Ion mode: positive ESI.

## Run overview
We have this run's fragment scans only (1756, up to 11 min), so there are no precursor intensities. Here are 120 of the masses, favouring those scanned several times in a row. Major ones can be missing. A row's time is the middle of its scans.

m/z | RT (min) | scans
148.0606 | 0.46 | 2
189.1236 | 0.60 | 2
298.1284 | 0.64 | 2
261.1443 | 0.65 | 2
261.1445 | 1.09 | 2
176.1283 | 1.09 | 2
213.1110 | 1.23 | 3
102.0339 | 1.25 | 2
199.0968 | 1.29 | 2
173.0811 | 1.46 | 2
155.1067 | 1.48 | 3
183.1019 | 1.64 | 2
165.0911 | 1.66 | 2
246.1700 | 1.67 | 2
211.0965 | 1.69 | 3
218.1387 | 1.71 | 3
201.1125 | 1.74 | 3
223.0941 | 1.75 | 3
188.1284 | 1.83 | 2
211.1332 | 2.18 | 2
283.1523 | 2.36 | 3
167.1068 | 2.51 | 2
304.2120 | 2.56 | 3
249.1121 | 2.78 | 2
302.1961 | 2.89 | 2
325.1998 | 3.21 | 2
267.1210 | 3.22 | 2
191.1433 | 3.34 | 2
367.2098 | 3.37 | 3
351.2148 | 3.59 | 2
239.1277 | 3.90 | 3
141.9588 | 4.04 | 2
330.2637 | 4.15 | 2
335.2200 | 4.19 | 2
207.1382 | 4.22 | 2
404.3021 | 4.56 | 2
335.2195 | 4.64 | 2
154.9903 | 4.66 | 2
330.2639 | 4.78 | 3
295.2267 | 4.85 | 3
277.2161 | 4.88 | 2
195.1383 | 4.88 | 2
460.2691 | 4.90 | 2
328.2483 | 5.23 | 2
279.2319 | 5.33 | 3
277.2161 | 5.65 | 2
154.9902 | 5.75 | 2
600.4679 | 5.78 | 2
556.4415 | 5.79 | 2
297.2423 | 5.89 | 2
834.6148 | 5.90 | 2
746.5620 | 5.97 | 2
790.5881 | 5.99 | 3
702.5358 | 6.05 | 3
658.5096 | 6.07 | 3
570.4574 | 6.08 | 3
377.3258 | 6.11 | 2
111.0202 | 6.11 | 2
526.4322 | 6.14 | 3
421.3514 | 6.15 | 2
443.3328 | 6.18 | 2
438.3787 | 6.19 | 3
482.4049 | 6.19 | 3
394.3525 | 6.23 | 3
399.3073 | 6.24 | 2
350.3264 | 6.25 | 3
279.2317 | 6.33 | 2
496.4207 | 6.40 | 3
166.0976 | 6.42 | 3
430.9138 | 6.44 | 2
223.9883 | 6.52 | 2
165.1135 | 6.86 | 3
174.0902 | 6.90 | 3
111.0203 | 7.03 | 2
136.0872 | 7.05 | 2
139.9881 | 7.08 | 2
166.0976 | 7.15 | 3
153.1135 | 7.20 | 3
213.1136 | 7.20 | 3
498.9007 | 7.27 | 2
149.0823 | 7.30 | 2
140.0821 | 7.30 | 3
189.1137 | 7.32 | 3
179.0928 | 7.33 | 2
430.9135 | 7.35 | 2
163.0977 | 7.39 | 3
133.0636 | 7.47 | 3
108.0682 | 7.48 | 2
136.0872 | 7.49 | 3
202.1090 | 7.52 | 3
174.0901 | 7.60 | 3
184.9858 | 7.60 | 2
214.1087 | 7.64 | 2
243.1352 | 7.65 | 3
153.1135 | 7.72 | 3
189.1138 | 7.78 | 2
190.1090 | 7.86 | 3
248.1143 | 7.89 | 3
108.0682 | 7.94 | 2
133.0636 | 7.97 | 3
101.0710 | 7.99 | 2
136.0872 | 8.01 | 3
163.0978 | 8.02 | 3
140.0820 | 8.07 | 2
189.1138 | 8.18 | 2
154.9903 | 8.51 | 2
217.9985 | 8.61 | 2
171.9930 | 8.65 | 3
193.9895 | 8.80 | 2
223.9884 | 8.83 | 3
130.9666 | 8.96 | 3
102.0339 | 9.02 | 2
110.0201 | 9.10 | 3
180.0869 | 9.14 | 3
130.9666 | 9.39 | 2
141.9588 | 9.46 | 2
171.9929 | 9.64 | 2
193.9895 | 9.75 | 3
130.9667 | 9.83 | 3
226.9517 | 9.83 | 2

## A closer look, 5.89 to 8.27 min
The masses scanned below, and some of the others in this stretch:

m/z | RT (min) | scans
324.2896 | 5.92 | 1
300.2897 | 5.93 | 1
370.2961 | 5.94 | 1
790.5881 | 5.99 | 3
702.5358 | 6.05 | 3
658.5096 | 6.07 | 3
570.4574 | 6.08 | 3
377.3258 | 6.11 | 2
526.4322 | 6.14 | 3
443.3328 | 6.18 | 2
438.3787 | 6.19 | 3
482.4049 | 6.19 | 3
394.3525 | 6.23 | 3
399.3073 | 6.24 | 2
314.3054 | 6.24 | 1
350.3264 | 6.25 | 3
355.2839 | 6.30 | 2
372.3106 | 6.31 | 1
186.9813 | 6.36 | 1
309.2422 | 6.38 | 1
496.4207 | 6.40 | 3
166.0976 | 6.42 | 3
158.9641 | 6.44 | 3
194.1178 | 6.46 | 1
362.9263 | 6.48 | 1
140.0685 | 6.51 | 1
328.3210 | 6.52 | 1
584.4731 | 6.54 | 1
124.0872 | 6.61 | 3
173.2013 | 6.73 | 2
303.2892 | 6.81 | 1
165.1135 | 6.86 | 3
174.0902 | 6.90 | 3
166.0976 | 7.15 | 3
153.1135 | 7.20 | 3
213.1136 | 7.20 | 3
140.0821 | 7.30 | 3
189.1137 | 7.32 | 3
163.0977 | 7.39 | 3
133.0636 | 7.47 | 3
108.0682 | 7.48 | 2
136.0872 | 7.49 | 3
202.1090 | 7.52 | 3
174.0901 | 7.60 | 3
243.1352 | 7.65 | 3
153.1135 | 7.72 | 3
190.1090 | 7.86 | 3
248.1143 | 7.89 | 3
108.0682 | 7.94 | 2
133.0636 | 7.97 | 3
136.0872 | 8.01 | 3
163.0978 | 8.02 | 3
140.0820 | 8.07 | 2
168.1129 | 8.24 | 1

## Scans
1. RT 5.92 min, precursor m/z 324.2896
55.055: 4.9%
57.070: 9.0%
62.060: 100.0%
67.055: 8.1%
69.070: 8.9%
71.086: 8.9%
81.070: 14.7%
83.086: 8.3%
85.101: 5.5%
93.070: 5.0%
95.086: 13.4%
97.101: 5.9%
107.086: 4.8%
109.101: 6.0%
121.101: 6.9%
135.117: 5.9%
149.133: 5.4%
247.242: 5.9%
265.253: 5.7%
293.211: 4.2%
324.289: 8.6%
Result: Lipid NAE 18:2 (C20H37NO2, [M+H]+); chains and positions are not fixed. (p = 0.95)

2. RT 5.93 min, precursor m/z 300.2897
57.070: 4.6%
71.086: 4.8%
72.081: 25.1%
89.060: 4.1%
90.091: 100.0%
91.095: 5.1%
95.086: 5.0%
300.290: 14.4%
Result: Level 3: related to the [M+H]+ ion of a known compound, CCCCCCCCCCCCCC(=O)NC(CCC)C(=O)O, with -CO (-27.9949 Da). Likely C18H37NO2, observed as [M+H]+. The scaffold is a hypothesis.

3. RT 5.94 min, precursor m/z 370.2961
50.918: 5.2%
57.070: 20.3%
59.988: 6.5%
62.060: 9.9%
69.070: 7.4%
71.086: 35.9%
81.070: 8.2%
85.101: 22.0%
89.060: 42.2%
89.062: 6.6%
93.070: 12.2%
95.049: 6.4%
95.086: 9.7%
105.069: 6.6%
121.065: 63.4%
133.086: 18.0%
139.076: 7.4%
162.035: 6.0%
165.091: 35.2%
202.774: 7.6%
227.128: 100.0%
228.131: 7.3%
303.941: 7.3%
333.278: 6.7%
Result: Composition C21H40NO4+; not identified further. (p = 1.00) Class: Phenol ethers.

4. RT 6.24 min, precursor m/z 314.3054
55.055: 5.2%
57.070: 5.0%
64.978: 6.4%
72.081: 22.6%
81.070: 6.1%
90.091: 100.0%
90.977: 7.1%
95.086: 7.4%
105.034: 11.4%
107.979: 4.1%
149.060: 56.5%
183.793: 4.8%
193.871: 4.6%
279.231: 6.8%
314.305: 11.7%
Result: Likely formula C19H39NO2 ([M+H]+, ion C19H40NO2+). (p = 0.86)

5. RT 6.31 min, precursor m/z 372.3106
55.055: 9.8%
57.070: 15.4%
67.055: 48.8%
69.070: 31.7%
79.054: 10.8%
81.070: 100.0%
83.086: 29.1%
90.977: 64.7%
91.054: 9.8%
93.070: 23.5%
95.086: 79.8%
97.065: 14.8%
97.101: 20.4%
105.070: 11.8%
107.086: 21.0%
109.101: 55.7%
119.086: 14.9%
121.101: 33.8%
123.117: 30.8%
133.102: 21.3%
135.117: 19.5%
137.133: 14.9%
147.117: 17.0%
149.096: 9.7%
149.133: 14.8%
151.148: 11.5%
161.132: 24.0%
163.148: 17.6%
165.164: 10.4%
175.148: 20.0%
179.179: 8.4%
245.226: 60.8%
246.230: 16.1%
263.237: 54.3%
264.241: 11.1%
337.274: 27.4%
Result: Tentatively the lipid MG 18:2 (C21H38O4, [M+NH4]+). (p = 0.52)

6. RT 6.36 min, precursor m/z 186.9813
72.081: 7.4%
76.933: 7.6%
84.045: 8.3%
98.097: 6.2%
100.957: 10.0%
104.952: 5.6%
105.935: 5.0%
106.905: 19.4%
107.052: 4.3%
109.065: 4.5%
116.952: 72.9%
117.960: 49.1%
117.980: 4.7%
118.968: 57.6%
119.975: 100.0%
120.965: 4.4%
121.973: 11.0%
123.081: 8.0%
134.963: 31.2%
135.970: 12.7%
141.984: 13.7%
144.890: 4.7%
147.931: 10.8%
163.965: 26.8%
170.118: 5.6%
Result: Likely inorganic or metal-containing ion. (p = 0.80)

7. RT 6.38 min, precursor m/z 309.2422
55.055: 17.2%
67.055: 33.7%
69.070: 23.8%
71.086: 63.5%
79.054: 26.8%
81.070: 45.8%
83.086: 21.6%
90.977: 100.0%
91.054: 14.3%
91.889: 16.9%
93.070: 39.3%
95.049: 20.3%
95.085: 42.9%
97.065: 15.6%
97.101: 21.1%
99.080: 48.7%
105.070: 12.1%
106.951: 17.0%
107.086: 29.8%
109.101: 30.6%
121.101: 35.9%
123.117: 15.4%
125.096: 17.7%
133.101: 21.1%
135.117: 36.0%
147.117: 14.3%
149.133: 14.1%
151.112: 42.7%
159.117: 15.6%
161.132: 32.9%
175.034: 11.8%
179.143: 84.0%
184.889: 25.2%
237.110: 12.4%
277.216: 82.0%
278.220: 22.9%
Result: Composition C19H33O3+; not identified further. (p = 1.00)

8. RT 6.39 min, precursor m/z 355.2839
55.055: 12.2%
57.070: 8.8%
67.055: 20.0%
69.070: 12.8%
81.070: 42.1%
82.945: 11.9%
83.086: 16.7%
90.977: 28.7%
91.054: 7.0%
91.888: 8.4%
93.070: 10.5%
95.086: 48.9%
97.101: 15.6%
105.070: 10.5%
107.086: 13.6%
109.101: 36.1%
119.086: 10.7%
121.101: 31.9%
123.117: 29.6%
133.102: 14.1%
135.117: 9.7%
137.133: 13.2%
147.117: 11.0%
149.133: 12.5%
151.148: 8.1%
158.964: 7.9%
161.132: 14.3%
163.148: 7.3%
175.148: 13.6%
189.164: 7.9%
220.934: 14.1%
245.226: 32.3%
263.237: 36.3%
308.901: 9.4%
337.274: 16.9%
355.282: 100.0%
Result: Elutes with scan 5, and the two masses fit one molecule, C21H38O4, as [M+NH4]+ there and [M+H]+ here. Tentative: MG 18:2 (C21H38O4, [M+H]+). Class: monoacylglycerol.

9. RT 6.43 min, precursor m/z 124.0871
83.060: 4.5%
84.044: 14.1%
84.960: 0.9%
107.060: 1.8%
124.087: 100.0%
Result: Tentative composition C6H10N3+.

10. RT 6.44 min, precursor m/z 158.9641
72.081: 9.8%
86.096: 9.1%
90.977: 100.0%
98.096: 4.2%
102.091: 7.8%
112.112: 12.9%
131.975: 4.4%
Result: Unknown.

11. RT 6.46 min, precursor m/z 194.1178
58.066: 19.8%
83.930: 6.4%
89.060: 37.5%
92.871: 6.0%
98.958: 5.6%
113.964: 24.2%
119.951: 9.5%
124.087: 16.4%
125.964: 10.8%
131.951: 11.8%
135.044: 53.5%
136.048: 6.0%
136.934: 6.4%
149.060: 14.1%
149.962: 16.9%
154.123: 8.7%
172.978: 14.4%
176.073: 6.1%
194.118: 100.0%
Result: Tentative composition C11H16NO2+.

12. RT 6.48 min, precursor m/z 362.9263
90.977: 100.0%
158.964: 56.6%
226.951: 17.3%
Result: Likely salt cluster ion. (p = 0.94)

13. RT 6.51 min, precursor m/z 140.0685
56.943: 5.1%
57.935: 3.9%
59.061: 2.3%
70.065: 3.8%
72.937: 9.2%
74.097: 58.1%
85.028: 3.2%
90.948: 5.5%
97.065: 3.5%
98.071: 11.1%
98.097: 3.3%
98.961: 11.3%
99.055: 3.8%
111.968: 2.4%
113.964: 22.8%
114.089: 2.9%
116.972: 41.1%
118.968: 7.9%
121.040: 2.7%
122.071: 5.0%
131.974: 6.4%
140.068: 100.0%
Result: Small ions: 99.055 C4H7N2O+, 98.071 C4H8N3+, 70.065 C4H8N+.

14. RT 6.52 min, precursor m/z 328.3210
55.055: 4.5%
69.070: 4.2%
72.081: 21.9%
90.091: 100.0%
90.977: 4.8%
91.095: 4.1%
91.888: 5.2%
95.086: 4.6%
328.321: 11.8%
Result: Level 3: related to the [M+H]+ ion of Palmitoylethanolamide, CCCCCCCCCCCCCCCC(=O)NCCO, with +C2H4 (+28.0313 Da). Ion C20H42NO2+, neutral C20H41NO2. The formula is firmer than the structure.

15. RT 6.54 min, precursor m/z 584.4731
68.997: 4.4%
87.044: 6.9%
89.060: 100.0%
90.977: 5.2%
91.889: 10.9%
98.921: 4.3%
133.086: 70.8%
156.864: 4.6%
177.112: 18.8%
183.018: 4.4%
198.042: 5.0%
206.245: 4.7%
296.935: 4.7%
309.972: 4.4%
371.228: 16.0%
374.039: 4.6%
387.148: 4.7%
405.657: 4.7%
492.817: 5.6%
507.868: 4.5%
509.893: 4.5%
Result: Likely formula C30H62O9 ([M+NH4]+, ion C30H66NO9+). A better scan would help confirm this. (p = 0.86).
Chance of each structure for C30H62O9 [M+NH4]+:
  CCCCCCCCCCCCCCOCCOCCOCCOCCOCCOCCOCCOCCO (39%)
  CCCCCCCCCCCCOCC(C)OCC(C)OCCOCCOCCOCCOCCOCCO (6%)
  something else (55%)

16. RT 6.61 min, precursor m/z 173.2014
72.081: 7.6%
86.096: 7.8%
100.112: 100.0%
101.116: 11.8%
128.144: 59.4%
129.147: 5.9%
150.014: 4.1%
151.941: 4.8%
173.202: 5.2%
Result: Likely formula C10H24N2 ([M+H]+, ion C10H25N2+). (p = 0.92) Class: Organonitrogen compounds. A better scan would help confirm this.

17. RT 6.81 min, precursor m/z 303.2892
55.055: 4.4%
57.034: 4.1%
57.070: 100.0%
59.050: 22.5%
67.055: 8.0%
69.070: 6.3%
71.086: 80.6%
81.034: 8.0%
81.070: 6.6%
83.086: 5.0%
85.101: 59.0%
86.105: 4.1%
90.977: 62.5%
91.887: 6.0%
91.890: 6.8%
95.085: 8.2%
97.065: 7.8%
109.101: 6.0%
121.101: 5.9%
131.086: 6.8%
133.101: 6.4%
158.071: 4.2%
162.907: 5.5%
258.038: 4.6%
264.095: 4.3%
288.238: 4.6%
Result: Likely formula C18H38O3 ([M+H]+, ion C18H39O3+). (p = 0.92)

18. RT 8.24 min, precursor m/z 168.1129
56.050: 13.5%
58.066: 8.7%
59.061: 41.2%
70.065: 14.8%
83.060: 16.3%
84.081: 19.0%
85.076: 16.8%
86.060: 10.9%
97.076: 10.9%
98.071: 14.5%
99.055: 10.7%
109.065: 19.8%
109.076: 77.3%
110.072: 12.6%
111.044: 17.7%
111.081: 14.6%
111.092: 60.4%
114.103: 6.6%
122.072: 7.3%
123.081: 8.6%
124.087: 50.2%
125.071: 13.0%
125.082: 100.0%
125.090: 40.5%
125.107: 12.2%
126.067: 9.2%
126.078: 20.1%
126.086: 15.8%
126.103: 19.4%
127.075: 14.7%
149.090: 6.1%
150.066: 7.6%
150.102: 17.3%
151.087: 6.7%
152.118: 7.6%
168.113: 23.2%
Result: Composition C8H14N3O+; not identified further. (p = 0.99)

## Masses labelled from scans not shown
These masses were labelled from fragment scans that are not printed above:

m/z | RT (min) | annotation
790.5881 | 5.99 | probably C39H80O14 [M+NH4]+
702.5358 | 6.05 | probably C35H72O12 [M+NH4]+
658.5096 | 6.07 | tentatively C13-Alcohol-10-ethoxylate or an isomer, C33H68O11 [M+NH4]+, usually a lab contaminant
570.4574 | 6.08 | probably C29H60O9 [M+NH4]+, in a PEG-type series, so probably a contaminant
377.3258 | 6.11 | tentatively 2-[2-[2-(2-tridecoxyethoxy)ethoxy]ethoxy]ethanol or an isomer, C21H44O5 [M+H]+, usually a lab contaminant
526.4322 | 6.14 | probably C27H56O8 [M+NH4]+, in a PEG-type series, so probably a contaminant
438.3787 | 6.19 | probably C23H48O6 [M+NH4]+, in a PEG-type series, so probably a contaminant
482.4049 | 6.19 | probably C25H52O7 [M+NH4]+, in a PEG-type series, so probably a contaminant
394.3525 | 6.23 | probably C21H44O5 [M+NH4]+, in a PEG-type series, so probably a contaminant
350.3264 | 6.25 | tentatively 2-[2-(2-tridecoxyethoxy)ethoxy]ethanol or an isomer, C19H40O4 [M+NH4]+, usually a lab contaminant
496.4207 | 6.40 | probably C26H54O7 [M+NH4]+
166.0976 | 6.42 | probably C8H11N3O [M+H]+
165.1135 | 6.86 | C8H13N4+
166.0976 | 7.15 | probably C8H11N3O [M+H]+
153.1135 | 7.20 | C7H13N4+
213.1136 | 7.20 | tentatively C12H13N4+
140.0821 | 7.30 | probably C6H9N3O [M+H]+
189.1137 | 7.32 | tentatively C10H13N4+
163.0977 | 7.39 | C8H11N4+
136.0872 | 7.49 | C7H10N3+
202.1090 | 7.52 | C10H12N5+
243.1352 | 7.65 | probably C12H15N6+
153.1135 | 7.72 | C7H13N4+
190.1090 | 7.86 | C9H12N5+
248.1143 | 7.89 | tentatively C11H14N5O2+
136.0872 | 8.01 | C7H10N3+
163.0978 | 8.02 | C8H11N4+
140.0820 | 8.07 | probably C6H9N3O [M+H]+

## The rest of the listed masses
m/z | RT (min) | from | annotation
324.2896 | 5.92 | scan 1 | NAE 18:2, C20H37NO2 [M+H]+
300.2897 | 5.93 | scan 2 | probably C18H37NO2 [M+H]+
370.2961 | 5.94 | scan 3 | C21H40NO4+
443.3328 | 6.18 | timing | probably [M+Na]+ of the molecule that gives 438.3787 (C23H48O6), in a PEG-type series, so probably a contaminant
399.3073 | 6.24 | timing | probably [M+Na]+ of the molecule that gives 394.3525 (C21H44O5), in a PEG-type series, so probably a contaminant
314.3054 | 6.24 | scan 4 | probably C19H39NO2 [M+H]+
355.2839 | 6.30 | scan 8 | tentatively MG 18:2 or an isomer, C21H38O4 [M+H]+
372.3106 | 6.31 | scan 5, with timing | probably [M+NH4]+ of the molecule that gives 355.2839 (tentatively MG 18:2 or an isomer)
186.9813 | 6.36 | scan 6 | probably an inorganic or metal-containing ion
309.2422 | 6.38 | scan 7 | C19H33O3+
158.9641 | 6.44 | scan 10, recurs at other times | unlabelled (perhaps background, or a peak's tail)
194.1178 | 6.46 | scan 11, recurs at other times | tentatively C11H16NO2+ (perhaps background, or a peak's tail)
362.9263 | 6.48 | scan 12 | probably a salt cluster ion
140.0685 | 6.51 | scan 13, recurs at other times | unlabelled (perhaps background, or a peak's tail)
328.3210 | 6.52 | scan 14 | probably C20H41NO2 [M+H]+
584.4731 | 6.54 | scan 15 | probably C30H62O9 [M+NH4]+
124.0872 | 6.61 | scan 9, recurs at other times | tentatively C6H10N3+ (perhaps background, or a peak's tail)
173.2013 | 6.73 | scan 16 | probably C10H24N2 [M+H]+
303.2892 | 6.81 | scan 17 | probably C18H38O3 [M+H]+
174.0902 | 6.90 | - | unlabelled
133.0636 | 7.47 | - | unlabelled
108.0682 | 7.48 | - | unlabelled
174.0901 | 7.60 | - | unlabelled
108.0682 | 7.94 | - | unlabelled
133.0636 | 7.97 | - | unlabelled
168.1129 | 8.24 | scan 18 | C8H14N3O+

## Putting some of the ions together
- At 6.19 min, 2 masses probably come from one molecule, C23H48O6, in a PEG-type series, so probably a contaminant: 438.3787 [M+NH4]+ and 443.3328 [M+Na]+.
- At 6.23 min, 2 masses probably come from one molecule, C21H44O5, in a PEG-type series, so probably a contaminant: 394.3525 [M+NH4]+ and 399.3073 [M+Na]+.
- At 6.30 min, 2 masses probably come from one molecule, tentatively MG 18:2 or an isomer (C21H38O4): 355.2839 [M+H]+ and 372.3106 [M+NH4]+.